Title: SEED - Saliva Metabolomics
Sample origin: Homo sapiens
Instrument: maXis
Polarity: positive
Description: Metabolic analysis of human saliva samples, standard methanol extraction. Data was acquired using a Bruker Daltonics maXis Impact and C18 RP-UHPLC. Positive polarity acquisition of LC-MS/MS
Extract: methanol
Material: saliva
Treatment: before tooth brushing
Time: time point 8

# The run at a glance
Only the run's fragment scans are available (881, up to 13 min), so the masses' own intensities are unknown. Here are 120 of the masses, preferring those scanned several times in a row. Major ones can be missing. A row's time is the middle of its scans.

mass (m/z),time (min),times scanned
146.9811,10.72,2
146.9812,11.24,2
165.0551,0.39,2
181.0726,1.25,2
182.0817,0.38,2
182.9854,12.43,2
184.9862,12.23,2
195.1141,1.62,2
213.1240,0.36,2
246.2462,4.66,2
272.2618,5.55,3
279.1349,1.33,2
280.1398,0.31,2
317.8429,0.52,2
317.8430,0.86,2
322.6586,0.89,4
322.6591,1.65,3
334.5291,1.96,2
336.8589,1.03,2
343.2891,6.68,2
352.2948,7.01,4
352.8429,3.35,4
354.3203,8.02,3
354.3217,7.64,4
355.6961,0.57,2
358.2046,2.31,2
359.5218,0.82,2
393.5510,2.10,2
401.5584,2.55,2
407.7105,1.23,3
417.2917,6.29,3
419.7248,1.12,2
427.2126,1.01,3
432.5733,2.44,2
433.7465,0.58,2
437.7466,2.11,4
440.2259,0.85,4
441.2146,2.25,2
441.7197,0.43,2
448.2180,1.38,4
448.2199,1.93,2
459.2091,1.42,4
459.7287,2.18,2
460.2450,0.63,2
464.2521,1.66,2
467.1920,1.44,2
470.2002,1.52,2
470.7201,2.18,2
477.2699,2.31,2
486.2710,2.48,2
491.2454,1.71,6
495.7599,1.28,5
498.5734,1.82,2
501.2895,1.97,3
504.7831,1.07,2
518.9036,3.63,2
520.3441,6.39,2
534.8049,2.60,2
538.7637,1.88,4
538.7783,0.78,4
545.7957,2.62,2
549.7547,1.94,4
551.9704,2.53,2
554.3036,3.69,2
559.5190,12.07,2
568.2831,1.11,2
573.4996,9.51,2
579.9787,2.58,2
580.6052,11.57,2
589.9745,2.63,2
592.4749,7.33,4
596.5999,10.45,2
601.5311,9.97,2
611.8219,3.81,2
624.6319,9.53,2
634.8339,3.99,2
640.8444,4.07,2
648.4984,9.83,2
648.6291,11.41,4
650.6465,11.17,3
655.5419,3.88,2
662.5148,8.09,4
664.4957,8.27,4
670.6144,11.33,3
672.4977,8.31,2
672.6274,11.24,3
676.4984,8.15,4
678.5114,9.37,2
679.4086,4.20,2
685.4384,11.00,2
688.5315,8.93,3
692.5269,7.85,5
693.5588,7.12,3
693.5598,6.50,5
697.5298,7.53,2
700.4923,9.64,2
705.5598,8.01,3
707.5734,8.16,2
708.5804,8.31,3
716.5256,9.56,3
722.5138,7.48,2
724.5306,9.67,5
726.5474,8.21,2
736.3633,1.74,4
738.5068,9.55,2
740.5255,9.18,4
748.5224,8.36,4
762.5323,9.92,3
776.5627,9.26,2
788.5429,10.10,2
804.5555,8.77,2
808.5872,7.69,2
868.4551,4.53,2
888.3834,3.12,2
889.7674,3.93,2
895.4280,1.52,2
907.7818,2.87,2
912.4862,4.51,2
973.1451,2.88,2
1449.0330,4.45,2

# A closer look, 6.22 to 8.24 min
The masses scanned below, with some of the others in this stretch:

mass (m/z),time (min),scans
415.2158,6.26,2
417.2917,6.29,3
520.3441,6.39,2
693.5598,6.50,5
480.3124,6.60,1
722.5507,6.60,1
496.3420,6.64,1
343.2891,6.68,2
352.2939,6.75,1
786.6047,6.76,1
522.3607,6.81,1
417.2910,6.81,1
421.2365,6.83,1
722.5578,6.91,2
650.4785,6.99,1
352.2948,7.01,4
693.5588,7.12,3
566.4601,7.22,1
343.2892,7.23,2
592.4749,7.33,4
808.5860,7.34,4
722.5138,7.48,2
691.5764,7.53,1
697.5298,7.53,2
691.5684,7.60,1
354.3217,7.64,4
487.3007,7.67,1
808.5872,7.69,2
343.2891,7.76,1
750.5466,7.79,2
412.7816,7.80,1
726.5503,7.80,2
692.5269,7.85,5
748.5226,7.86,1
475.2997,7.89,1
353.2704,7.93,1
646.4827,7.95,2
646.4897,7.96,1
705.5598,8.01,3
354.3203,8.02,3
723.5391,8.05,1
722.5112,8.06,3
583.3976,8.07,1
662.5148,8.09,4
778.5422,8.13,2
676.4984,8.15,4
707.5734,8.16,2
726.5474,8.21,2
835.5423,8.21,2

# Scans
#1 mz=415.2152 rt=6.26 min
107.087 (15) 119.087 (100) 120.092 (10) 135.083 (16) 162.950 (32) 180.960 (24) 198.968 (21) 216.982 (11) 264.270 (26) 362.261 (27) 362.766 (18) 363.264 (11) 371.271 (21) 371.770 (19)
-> Tentative composition C24H31O6+. Some main peaks are unassigned, so the spectrum may be mixed.

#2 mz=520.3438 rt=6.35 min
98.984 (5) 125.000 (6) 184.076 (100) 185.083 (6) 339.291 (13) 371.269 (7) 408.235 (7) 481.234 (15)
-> A weak lead: LPC 18:2, C26H50NO7P, [M+H]+. Confidence 0.51.
Peak assignments:
  339.291: C21H39O3+ (C5H12NO4P lost)
  184.076: C12H10NO+
  125.000: C2H6O4P+
  98.984: H4O4P+

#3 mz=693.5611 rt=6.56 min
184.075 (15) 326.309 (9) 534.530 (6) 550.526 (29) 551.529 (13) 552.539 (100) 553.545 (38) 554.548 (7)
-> Ion formula C37H78N2O7P+; adduct and structure open. Confidence 0.98.
Peak assignments:
  552.539: C35H70NO3+ (C2H8NO4P lost)
  534.530: C35H68NO2+
  326.309: C20H40NO2+

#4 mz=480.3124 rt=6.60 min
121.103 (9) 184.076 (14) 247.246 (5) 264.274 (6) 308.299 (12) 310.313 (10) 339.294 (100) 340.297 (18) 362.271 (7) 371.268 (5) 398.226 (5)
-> Ion formula C23H47NO7P+; adduct and structure open. This scan alone may not settle the call. Some main peaks are unassigned, so the spectrum may be mixed.

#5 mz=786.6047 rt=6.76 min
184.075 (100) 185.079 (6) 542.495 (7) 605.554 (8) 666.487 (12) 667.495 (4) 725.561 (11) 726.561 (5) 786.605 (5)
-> [M+H]+ of PC 36:2, C44H84NO8P (rule-based lipid annotation).
Peak assignments:
  786.605: precursor
  605.554: C39H73O4+ (C5H12NO4P lost)
  542.495: C36H64NO2+

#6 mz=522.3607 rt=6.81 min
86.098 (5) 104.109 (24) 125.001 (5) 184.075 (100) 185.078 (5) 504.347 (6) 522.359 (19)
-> Ion formula C26H53NO7P+; adduct and structure open. Confidence 1.00.
Peak assignments:
  522.359: precursor
  504.347: C26H51NO6P+ (H2O lost)
  125.001: C2H6O4P+
  104.109: C5H14NO+

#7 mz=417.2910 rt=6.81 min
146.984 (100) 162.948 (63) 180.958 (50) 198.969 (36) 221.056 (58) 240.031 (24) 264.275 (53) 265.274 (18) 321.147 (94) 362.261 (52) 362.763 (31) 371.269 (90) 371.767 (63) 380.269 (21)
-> No confident match or formula.

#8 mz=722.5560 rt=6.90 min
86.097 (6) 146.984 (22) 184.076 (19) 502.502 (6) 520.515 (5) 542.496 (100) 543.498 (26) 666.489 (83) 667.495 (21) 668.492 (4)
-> Likely formula C40H77NO8 ([M+Na]+, ion C40H77NNaO8+).

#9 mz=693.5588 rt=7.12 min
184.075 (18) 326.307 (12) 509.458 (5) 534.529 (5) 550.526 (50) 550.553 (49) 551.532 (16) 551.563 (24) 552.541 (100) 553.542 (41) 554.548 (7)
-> Likely inorganic or metal-containing ion. Confidence 0.80.

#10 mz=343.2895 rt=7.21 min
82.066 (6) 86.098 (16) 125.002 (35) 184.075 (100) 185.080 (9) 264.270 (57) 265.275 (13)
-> Fragments with one fitting formula: 86.098 C5H12N+, 82.066 C5H8N+.

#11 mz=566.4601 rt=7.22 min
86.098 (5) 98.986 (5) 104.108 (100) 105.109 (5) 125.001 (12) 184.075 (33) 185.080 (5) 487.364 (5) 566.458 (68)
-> Likely formula C30H64NO6P ([M+H]+, ion C30H65NO6P+). Confidence 0.98.
Peak assignments:
  566.458: precursor
  184.075: C5H15NO4P+
  125.001: C2H6O4P+
  104.108: C5H14NO+
  98.986: H4O4P+

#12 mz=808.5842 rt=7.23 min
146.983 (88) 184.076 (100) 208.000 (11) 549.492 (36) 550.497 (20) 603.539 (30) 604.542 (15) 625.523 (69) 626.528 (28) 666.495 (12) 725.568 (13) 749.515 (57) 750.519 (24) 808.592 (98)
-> Tentative composition C44H84NNaO8P+. Another ion of the same compound would help confirm this. Confidence 0.86.
Peak assignments:
  808.592: precursor
  749.515: C41H75NaO8P+ (C3H9N lost)
  549.492: C35H65O4+
  184.076: C12H10NO+
  146.983: C2H5NaO4P+

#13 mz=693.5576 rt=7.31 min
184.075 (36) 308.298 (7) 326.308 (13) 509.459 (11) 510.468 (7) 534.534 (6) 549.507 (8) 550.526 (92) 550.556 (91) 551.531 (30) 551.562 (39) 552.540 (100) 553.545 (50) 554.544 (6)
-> Ion formula C37H78N2O7P+; adduct and structure open. Confidence 0.98.
Peak assignments:
  552.540: C35H70NO3+ (C2H8NO4P lost)
  550.556: C36H72NO2+ (CH6NO5P lost)
  510.468: C35H60NO+
  509.459: C32H61O4+
  326.308: C20H40NO2+
  308.298: C20H38NO+
  184.075: C5H15NO4P+

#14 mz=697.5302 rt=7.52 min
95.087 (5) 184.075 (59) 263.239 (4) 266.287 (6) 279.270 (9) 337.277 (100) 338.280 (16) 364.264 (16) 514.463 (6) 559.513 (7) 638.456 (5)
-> A weak lead: SM 34:4;O2, C39H73N2O6P, [M+H]+. Confidence 0.51.
Peak assignments:
  638.456: C36H65NO6P+ (C3H9N lost)
  514.463: C34H60NO2+ (C5H14NO4P lost)
  279.270: C19H35O+
  266.287: C18H36N+
  263.239: C18H31O+
  95.087: C7H11+

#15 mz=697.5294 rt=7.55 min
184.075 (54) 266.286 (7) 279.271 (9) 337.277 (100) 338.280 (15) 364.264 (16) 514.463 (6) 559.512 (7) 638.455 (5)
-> A weak lead: SM 34:4;O2, C39H73N2O6P, [M+H]+. Confidence 0.50.
Peak assignments:
  638.455: C36H65NO6P+ (C3H9N lost)
  514.463: C34H60NO2+ (C5H14NO4P lost)
  279.271: C19H35O+
  266.286: C18H36N+

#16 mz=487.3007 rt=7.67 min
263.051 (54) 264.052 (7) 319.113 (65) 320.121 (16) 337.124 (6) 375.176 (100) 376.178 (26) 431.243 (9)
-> [M+H]+ of C29H43O4P; best candidate, uncertain: CC(C)(C)c1cc2c(c(C(C)(C)C)c1)OP(=O)(O)Oc1c(cc(C(C)(C)C)cc1C(C)(C)C)C2. Confidence 0.58.
Candidates for C29H43O4P [M+H]+, with the chance of each:
  CC(C)(C)c1cc2c(c(C(C)(C)C)c1)OP(=O)(O)Oc1c(cc(C(C)(C)C)cc1C(C)(C)C)C2: 0.58
  other: 0.42
Peak assignments:
  375.176: C21H28O4P+ (C8H16 lost)
  320.121: C17H21O4P+•
  319.113: C17H20O4P+ (C12H24 lost)

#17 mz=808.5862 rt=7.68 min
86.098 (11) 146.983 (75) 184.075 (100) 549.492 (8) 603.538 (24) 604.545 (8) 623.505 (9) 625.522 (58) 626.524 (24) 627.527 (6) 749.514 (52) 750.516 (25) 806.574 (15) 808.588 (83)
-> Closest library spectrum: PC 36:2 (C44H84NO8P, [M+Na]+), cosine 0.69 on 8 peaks; too weak to name it. Losses from the precursor: C3H9N to 749.514.

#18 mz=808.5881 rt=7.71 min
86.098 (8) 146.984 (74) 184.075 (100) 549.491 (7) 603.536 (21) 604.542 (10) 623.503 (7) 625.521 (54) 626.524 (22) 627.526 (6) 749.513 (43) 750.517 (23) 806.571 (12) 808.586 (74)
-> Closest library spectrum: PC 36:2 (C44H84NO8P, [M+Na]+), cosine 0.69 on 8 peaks; too weak to name it. Losses from the precursor: C3H9N to 749.513.

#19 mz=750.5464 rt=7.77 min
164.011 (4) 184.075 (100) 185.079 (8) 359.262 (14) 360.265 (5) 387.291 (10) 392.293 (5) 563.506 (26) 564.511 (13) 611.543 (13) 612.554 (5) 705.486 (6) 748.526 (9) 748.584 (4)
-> Likely formula C43H76NO7P ([M+H]+, ion C43H77NO7P+). This scan alone may not settle the call. Confidence 0.72.
Peak assignments:
  705.486: C41H70O7P+ (C2H7N lost)
  611.543: C41H71O3+ (C2H6NO4P lost)
  564.511: C32H71NO4P+ (C11H6O3 lost)
  563.506: C36H67O4+ (C7H10NO3P lost)
  392.293: C20H43NO4P+
  387.291: C25H39O3+
  164.011: C4H7NO4P+

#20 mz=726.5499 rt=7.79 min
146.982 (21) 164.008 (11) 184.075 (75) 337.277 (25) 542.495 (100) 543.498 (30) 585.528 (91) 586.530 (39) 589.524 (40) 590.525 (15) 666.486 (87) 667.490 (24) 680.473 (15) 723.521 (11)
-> Losses from the precursor: C2H8NO4P to 585.528.

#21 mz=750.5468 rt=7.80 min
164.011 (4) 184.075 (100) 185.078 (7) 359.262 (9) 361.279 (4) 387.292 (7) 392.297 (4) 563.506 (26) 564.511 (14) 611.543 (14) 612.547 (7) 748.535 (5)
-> Tentative composition C43H77NO7P+.
Peak assignments:
  611.543: C41H71O3+ (C2H6NO4P lost)
  564.511: C32H71NO4P+ (C11H6O3 lost)
  563.506: C36H67O4+ (C7H10NO3P lost)
  387.292: C25H39O3+
  359.262: C23H35O3+
  184.075: C5H15NO4P+
  164.011: C4H7NO4P+

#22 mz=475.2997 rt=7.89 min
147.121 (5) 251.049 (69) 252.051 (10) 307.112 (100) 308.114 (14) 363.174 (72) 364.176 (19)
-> Likely formula C28H43O4P ([M+H]+, ion C28H44O4P+). Confidence 0.90. Class: Organic phosphoric acids and derivatives.
Peak assignments:
  363.174: C20H28O4P+ (C8H16 lost)
  307.112: C16H20O4P+ (C12H24 lost)

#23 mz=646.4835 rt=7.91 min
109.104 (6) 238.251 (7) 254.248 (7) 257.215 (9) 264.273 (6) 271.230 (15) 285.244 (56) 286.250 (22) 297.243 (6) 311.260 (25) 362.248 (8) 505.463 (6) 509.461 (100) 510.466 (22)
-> A weak lead: PE O-30:2, C35H68NO7P, [M+H]+. Confidence 0.50.
Peak assignments:
  509.461: C32H61O4+ (C3H8NO3P lost)
  505.463: C33H61O3+ (C2H8NO4P lost)
  362.248: C18H37NO4P+
  311.260: C19H35O3+
  297.243: C18H33O3+
  285.244: C17H33O3+
  271.230: C19H29N+•
  254.248: C16H32NO+

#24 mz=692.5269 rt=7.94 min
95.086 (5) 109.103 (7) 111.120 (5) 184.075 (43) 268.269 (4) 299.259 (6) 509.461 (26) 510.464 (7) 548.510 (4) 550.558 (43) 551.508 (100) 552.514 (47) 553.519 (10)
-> Ion formula C37H75NO8P+; adduct and structure open. Confidence 1.00.
Peak assignments:
  551.508: C35H67O4+ (C2H8NO4P lost)
  550.558: C36H72NO2+ (CH3O6P lost)
  509.461: C32H61O4+ (C5H14NO4P lost)
  299.259: C18H35O3+
  184.075: C5H15NO4P+
  109.103: C8H13+
  95.086: C7H11+

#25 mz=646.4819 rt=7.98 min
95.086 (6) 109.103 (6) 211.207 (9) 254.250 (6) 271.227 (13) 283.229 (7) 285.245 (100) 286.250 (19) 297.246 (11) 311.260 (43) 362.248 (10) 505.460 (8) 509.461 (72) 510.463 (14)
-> Tentative composition C35H69NO7P+. Confidence 0.54.
Peak assignments:
  509.461: C32H61O4+ (C3H8NO3P lost)
  505.460: C33H61O3+ (C2H8NO4P lost)
  362.248: C18H37NO4P+
  311.260: C19H35O3+
  285.245: C17H33O3+
  283.229: C17H31O3+
  271.227: C16H31O3+
  254.250: C16H32NO+
  211.207: C14H27O+
  109.103: C8H13+
  95.086: C7H11+

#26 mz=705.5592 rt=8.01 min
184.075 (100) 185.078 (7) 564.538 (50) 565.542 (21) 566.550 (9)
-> Ion formula C38H78N2O7P+; adduct and structure open. Confidence 0.96.
Peak assignments:
  566.550: C36H72NO3+ (C2H6NO4P lost)
  564.538: C36H70NO3+ (C2H8NO4P lost)
  184.075: C5H15NO4P+

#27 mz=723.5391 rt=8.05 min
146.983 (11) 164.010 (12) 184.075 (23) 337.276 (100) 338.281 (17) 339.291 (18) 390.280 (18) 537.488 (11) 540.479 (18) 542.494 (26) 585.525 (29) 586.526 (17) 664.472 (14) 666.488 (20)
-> Likely formula C39H77N2O6P ([M+Na]+, ion C39H77N2NaO6P+). This scan alone may not settle the call. Confidence 0.78.
Peak assignments:
  666.488: C36H70NNaO6P+ (C3H7N lost)
  664.472: C36H68NNaO6P+ (C3H9N lost)
  586.526: C38H68NO3+
  164.010: C2H8NNaO4P+
  146.983: C2H5NaO4P+

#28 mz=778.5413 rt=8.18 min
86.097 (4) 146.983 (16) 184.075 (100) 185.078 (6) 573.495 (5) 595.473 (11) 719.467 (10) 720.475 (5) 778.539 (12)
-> Lipid PC 36:6 (C44H76NO8P, [M+H]+); chains and positions are not fixed. Confidence 0.99.
Peak assignments:
  778.539: precursor
  719.467: C41H68O8P+ (C3H9N lost)
  184.075: C5H15NO4P+
  86.097: C5H12N+

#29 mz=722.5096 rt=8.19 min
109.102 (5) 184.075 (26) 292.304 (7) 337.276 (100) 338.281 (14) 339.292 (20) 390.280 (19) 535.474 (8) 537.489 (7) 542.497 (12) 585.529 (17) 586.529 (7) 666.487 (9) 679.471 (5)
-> Likely formula C39H74NO7P ([M+Na]+, ion C39H74NNaO7P+). Confidence 0.76.
Peak assignments:
  679.471: C37H69NaO7P+ (C2H5N lost)
  339.292: C21H39O3+
  337.276: C21H37O3+
  109.102: C8H13+

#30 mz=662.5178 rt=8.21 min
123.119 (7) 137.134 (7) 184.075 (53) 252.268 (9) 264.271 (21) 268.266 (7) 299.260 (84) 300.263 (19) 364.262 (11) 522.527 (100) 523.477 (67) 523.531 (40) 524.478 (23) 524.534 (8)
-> Level 3: PC O-28:1 | C36H72NO7P | [M+H]+. Only the total of carbons and double bonds is known.
Peak assignments:
  523.477: C33H63O4+ (C3H10NO3P lost)
  522.527: C34H68NO2+ (C2H5O5P lost)
  299.260: C18H35O3+
  268.266: C17H34NO+
  264.271: C18H34N+
  123.119: C9H15+

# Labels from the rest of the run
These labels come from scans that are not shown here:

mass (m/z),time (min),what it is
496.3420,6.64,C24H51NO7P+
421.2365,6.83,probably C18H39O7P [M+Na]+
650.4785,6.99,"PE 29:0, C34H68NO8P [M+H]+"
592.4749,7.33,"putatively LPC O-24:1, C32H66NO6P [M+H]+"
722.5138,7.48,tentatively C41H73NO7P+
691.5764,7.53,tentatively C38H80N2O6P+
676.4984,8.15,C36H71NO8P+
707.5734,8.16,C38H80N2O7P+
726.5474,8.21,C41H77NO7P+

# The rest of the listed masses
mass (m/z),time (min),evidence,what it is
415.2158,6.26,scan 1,tentatively C24H31O6+ (the spectrum may be mixed)
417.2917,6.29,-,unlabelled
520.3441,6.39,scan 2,"tentatively LPC 18:2, C26H50NO7P [M+H]+"
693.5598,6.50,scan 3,C37H78N2O7P+
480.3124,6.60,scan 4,probably C23H47NO7P+ (the spectrum may be mixed)
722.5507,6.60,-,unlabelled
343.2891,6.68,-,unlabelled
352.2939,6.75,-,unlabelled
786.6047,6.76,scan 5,"PC 36:2, C44H84NO8P [M+H]+"
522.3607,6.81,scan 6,C26H53NO7P+
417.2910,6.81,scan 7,unlabelled
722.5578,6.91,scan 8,probably C40H77NO8 [M+Na]+
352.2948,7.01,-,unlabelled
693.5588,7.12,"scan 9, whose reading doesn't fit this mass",unlabelled
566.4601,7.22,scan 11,probably C30H64NO6P [M+H]+
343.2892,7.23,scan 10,unlabelled
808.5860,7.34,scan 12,tentatively C44H84NNaO8P+
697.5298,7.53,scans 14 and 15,"tentatively SM 34:4;O2, C39H73N2O6P [M+H]+"
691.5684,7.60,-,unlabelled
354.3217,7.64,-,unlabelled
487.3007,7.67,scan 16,"tentatively CC(C)(C)c1cc2c(c(C(C)(C)C)c1)OP(=O)(O)Oc1c(cc(C(C)(C)C)cc1C(C)(C)C)C2, C29H43O4P [M+H]+, usually a lab contaminant"
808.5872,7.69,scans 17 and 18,unlabelled
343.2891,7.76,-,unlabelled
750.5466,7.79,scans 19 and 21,probably C43H76NO7P [M+H]+
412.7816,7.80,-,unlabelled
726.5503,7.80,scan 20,unlabelled
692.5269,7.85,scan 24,C37H75NO8P+
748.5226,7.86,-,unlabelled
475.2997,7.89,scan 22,probably C28H43O4P [M+H]+
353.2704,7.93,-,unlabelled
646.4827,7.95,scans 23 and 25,"tentatively PE O-30:2, C35H68NO7P [M+H]+"
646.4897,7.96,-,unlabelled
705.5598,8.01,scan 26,C38H78N2O7P+
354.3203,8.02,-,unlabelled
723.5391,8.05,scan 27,probably C39H77N2O6P [M+Na]+
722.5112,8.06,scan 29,probably C39H74NO7P [M+Na]+
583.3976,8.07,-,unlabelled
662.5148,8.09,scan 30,"PC O-28:1, C36H72NO7P [M+H]+"
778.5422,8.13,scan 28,"PC 36:6, C44H76NO8P [M+H]+"
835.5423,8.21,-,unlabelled